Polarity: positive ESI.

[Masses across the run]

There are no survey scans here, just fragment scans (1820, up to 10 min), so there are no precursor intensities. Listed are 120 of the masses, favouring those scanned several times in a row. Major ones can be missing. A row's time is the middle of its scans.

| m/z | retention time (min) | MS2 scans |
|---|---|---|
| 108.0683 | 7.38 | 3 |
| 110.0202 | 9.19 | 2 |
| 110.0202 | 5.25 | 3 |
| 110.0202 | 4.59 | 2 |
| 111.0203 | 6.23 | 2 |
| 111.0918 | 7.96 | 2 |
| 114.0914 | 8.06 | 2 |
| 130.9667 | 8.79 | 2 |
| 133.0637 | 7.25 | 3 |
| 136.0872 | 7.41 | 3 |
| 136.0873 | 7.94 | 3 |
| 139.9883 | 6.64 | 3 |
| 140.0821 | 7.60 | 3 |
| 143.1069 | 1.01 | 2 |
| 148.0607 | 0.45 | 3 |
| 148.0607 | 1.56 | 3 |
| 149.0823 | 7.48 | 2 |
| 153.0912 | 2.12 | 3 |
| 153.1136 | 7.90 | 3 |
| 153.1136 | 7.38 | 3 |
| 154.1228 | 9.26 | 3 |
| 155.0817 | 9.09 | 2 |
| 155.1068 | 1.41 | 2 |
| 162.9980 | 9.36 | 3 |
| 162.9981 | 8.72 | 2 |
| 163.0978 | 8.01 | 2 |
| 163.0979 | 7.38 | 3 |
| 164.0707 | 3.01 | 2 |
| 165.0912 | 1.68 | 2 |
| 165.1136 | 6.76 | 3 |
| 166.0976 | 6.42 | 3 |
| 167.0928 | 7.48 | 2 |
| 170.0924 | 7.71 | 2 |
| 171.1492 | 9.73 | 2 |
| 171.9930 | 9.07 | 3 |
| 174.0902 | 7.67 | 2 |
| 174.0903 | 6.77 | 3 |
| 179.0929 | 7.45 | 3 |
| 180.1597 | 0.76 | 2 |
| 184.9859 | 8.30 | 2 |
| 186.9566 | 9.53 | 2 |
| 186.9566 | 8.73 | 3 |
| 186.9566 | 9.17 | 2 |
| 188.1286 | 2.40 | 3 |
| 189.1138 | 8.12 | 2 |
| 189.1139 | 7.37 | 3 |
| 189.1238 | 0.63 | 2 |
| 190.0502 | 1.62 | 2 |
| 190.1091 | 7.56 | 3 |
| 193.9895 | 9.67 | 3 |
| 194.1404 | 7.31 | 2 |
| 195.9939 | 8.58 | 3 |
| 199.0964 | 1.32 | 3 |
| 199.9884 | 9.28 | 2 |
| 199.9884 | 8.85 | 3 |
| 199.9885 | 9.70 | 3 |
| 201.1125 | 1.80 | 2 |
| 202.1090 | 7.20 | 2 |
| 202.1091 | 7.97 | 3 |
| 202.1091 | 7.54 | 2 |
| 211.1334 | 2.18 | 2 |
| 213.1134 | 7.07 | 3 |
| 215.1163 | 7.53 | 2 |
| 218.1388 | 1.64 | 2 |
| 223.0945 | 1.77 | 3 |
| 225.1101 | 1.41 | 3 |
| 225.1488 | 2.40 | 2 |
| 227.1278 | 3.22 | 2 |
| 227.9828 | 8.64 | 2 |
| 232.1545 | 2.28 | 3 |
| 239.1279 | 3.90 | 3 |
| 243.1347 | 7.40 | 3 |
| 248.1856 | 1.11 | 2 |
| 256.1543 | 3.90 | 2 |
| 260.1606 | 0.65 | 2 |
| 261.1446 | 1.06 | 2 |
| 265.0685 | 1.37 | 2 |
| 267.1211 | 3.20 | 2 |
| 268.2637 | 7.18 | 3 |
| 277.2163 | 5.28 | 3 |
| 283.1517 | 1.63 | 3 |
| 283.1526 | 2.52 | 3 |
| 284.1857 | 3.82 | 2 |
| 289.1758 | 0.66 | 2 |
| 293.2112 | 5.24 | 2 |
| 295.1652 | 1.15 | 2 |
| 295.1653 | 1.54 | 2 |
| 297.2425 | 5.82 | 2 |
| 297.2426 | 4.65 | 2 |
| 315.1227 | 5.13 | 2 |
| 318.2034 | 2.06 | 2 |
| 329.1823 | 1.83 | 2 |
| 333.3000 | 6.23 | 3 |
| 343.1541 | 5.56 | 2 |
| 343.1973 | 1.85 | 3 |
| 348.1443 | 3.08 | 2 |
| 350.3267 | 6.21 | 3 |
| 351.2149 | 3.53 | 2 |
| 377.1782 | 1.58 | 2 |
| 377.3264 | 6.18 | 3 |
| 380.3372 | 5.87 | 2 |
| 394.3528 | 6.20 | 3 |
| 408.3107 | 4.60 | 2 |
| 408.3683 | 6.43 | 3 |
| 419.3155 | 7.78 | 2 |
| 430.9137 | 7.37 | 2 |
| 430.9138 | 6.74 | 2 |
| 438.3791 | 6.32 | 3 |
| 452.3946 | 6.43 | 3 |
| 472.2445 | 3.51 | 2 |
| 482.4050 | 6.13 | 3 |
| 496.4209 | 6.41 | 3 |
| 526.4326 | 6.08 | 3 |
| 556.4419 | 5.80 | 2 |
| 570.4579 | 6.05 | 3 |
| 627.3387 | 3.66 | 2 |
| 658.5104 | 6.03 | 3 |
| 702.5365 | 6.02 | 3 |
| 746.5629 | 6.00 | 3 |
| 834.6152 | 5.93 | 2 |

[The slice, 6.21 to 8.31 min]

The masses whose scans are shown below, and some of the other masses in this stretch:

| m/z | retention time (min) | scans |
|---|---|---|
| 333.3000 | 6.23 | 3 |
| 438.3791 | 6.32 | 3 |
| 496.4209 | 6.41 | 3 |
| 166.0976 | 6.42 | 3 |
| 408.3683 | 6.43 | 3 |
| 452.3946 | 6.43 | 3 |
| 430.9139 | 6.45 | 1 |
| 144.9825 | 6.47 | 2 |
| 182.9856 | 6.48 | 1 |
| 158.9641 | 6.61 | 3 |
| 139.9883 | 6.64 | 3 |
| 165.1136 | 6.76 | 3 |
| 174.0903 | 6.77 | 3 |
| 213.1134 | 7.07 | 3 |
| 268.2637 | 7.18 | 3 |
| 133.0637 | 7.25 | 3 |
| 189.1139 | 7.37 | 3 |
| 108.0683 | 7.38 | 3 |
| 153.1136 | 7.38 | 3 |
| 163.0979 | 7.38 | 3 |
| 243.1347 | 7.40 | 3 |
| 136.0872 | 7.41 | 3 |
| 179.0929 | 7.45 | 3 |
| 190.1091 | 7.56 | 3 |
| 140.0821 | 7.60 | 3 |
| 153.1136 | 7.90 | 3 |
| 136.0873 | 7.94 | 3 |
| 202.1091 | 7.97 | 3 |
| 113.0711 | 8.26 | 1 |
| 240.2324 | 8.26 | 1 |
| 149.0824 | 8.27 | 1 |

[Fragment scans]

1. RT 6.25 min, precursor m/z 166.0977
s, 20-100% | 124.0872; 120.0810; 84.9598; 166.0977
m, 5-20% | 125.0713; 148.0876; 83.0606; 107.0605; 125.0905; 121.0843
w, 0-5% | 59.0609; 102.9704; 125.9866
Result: Likely formula C8H11N3O ([M+H]+, ion C8H12N3O+).

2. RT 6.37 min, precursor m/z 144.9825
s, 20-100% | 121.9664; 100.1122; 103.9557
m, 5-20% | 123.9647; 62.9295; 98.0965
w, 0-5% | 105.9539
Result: Likely inorganic or metal-containing ion.

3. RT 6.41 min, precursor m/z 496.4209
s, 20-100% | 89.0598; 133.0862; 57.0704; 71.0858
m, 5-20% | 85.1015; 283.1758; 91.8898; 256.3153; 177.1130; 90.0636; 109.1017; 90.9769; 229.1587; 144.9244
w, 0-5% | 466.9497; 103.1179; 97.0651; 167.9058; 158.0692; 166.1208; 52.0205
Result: [M+NH4]+ of C26H54O7; a weak lead is 3,6,9,12,15,18-Hexaoxadotriacontan-1-ol, CCCCCCCCCCCCCCOCCOCCOCCOCCOCCOCCO or something close to it. Likely class: Organooxygen compounds.
Peak assignments:
  m/z 57.0704 C4H9+
  m/z 71.0858 C5H11+
  m/z 85.1015 C6H13+
  m/z 97.0651 C6H9O+
  m/z 109.1017 C8H13+
  m/z 229.1587 C16H21O+
  m/z 283.1758 C12H27O7+

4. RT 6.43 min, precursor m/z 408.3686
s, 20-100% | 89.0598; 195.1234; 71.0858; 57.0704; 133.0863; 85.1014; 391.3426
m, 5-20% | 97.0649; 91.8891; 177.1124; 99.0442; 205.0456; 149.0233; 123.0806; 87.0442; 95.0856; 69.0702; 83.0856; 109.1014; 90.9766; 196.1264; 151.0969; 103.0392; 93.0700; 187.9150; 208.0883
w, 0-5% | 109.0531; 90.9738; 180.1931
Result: [M+NH4]+ of C22H46O5; a weak lead is 2-[2-[2-(2-tetradecoxyethoxy)ethoxy]ethoxy]ethanol, CCCCCCCCCCCCCCOCCOCCOCCOCCO or something close to it.
Peak assignments:
  m/z 57.0704 C4H9+
  m/z 69.0702 C5H9+
  m/z 71.0858 C5H11+
  m/z 83.0856 C6H11+
  m/z 85.1014 C6H13+
  m/z 87.0442 C4H7O2+
  m/z 93.0700 C7H9+
  m/z 95.0856 C7H11+
  m/z 97.0649 C6H9O+
  m/z 99.0442 C5H7O2+
  m/z 103.0392 C4H7O3+
  m/z 109.1014 C8H13+
  m/z 123.0806 C8H11O+
  m/z 151.0969 C6H15O4+
  m/z 195.1234 C8H19O5+
  m/z 391.3426 C22H47O5+ (NH3 lost)

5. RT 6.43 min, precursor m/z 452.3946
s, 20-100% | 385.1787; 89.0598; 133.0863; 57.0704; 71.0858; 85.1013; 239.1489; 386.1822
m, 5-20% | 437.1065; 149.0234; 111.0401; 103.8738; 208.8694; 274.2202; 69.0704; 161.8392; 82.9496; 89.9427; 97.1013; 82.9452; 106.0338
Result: Composition C24H54NO6+; not identified further. Likely class: Organooxygen compounds.
Peak assignments:
  m/z 57.0704 C4H9+
  m/z 69.0704 C5H9+
  m/z 71.0858 C5H11+
  m/z 85.1013 C6H13+
  m/z 97.1013 C7H13+
  m/z 239.1489 C10H23O6+

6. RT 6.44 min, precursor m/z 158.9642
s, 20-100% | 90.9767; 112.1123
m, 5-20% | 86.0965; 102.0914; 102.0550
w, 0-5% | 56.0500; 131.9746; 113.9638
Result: Unassigned.

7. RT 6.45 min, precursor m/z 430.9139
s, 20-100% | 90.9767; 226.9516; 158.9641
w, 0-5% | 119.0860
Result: Likely salt cluster ion.

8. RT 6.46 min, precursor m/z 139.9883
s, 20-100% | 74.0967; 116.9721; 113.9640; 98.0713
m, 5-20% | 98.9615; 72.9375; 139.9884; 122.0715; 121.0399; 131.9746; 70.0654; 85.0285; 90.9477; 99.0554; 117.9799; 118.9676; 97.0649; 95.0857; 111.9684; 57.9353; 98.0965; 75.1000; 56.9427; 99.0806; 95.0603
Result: Likely inorganic or metal-containing ion. This scan alone may not settle the call.

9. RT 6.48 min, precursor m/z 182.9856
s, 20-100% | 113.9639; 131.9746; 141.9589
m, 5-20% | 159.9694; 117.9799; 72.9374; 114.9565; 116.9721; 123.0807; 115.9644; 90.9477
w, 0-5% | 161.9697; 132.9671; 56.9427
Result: Likely inorganic or metal-containing ion.

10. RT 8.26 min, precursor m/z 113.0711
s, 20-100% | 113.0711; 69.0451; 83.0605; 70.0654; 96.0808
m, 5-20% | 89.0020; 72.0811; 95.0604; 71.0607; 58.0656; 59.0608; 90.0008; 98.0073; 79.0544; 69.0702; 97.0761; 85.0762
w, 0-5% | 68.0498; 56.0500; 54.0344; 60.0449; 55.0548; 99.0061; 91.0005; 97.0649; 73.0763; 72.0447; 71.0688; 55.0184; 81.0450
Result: Composition C5H9N2O+; not identified further.
Peak assignments:
  m/z 54.0344 C3H4N+ (C2H5NO lost)
  m/z 55.0184 C3H3O+ (C2H6N2 lost)
  m/z 55.0548 C4H7+ (CH2N2O lost)
  m/z 56.0500 C3H6N+ (C2H3NO lost)
  m/z 58.0656 C3H8N+ (C2HNO lost)
  m/z 59.0608 C2H7N2+ (C3H2O lost)
  m/z 60.0449 C2H6NO+ (C3H3N lost)
  m/z 68.0498 C4H6N+ (CH3NO lost)
  m/z 69.0451 C3H5N2+ (C2H4O lost)
  m/z 70.0654 C4H8N+ (HNCO lost)
  m/z 71.0607 C3H7N2+ (C2H2O lost)
  m/z 72.0447 C3H6NO+ (C2H3N lost)
  m/z 81.0450 C4H5N2+ (CH4O lost)
  m/z 83.0605 C4H7N2+ (CH2O lost)
  m/z 85.0762 C4H9N2+ (CO lost)
  m/z 95.0604 C5H7N2+ (H2O lost)
  m/z 113.0711 C5H9N2O+ precursor

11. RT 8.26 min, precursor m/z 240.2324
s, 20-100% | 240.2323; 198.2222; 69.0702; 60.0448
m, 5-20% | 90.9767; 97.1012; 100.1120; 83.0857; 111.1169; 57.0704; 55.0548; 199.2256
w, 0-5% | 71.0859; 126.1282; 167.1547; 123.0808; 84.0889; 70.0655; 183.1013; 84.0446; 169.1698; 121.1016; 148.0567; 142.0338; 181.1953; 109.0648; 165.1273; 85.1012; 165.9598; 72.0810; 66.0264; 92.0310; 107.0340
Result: Composition C15H30NO+; not identified further.
Peak assignments:
  m/z 55.0548 C4H7+
  m/z 57.0704 C4H9+
  m/z 60.0448 C2H6NO+
  m/z 69.0702 C5H9+
  m/z 70.0655 C4H8N+
  m/z 71.0859 C5H11+
  m/z 72.0810 C4H10N+
  m/z 83.0857 C6H11+
  m/z 84.0446 C4H6NO+
  m/z 85.1012 C6H13+
  m/z 97.1012 C7H13+
  m/z 100.1120 C6H14N+
  m/z 109.0648 C7H9O+
  m/z 111.1169 C8H15+
  m/z 121.1016 C9H13+
  m/z 123.0808 C8H11O+
  m/z 126.1282 C8H16N+
  m/z 181.1953 C13H25+ (C2H5NO lost)
  m/z 198.2222 C13H28N+ (C2H2O lost)
  m/z 240.2323 C15H30NO+ precursor

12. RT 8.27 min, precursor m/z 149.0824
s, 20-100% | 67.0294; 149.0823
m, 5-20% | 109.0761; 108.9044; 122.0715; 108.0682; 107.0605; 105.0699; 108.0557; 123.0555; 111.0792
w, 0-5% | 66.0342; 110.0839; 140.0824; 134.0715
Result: Composition C7H9N4+; not identified further.
Possible structures for C7H8N4 [M+H]+ (probability):
  (2,6-dimethylpyrimidin-4-yl)cyanamide, Cc1cc(NC#N)nc(C)n1 (0.07)
  5,7-dimethyl-[1,2,4]triazolo[1,5-a]pyrimidine, Cc1cc(C)n2ncnc2n1 (0.04)
  none of these (0.89)
Peak assignments:
  m/z 66.0342 C4H4N+ (C3H5N3 lost)
  m/z 67.0294 C3H3N2+ (C4H6N2 lost)
  m/z 107.0605 C6H7N2+ (CH2N2 lost)
  m/z 108.0557 C5H6N3+ (C2H3N lost)
  m/z 108.0682 C6H8N2+•
  m/z 109.0761 C6H9N2+ (CN2 lost)
  m/z 122.0715 C6H8N3+ (HCN lost)
  m/z 149.0823 C7H9N4+ precursor

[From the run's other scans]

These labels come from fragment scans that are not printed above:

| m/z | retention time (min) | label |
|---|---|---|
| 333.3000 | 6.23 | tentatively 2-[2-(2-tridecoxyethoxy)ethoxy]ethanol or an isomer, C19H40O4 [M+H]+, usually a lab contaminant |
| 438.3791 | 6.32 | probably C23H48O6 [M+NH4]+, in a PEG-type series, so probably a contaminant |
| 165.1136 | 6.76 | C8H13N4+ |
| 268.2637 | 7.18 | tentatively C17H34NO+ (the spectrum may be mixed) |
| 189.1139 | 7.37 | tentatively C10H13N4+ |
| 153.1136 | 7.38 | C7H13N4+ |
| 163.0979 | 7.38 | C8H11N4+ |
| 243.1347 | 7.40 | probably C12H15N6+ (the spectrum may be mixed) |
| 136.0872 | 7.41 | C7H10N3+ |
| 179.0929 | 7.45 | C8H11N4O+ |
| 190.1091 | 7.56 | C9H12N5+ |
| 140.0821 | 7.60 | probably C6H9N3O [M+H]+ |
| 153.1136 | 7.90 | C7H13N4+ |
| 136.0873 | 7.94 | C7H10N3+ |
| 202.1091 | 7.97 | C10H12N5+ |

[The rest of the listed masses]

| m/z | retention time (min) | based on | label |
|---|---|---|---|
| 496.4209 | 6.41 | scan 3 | tentatively 3,6,9,12,15,18-Hexaoxadotriacontan-1-ol or an isomer, C26H54O7 [M+NH4]+, usually a lab contaminant |
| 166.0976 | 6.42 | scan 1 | probably C8H11N3O [M+H]+ |
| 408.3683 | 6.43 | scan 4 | tentatively 2-[2-[2-(2-tetradecoxyethoxy)ethoxy]ethoxy]ethanol or an isomer, C22H46O5 [M+NH4]+, usually a lab contaminant |
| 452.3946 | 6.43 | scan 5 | C24H54NO6+, in a PEG-type series, so probably a contaminant |
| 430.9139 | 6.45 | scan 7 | probably a salt cluster ion |
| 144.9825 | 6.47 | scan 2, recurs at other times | probably an inorganic or metal-containing ion (perhaps background, or a peak's tail) |
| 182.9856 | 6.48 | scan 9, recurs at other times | probably an inorganic or metal-containing ion (perhaps background, or a peak's tail) |
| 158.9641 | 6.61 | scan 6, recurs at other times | unknown (perhaps background, or a peak's tail) |
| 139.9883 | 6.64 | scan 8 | probably an inorganic or metal-containing ion |
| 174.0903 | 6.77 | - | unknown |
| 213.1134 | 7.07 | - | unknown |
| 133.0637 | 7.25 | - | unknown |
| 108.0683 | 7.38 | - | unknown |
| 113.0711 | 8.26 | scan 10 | C5H9N2O+ |
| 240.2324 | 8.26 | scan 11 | C15H30NO+ |
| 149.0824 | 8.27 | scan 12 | C7H9N4+ |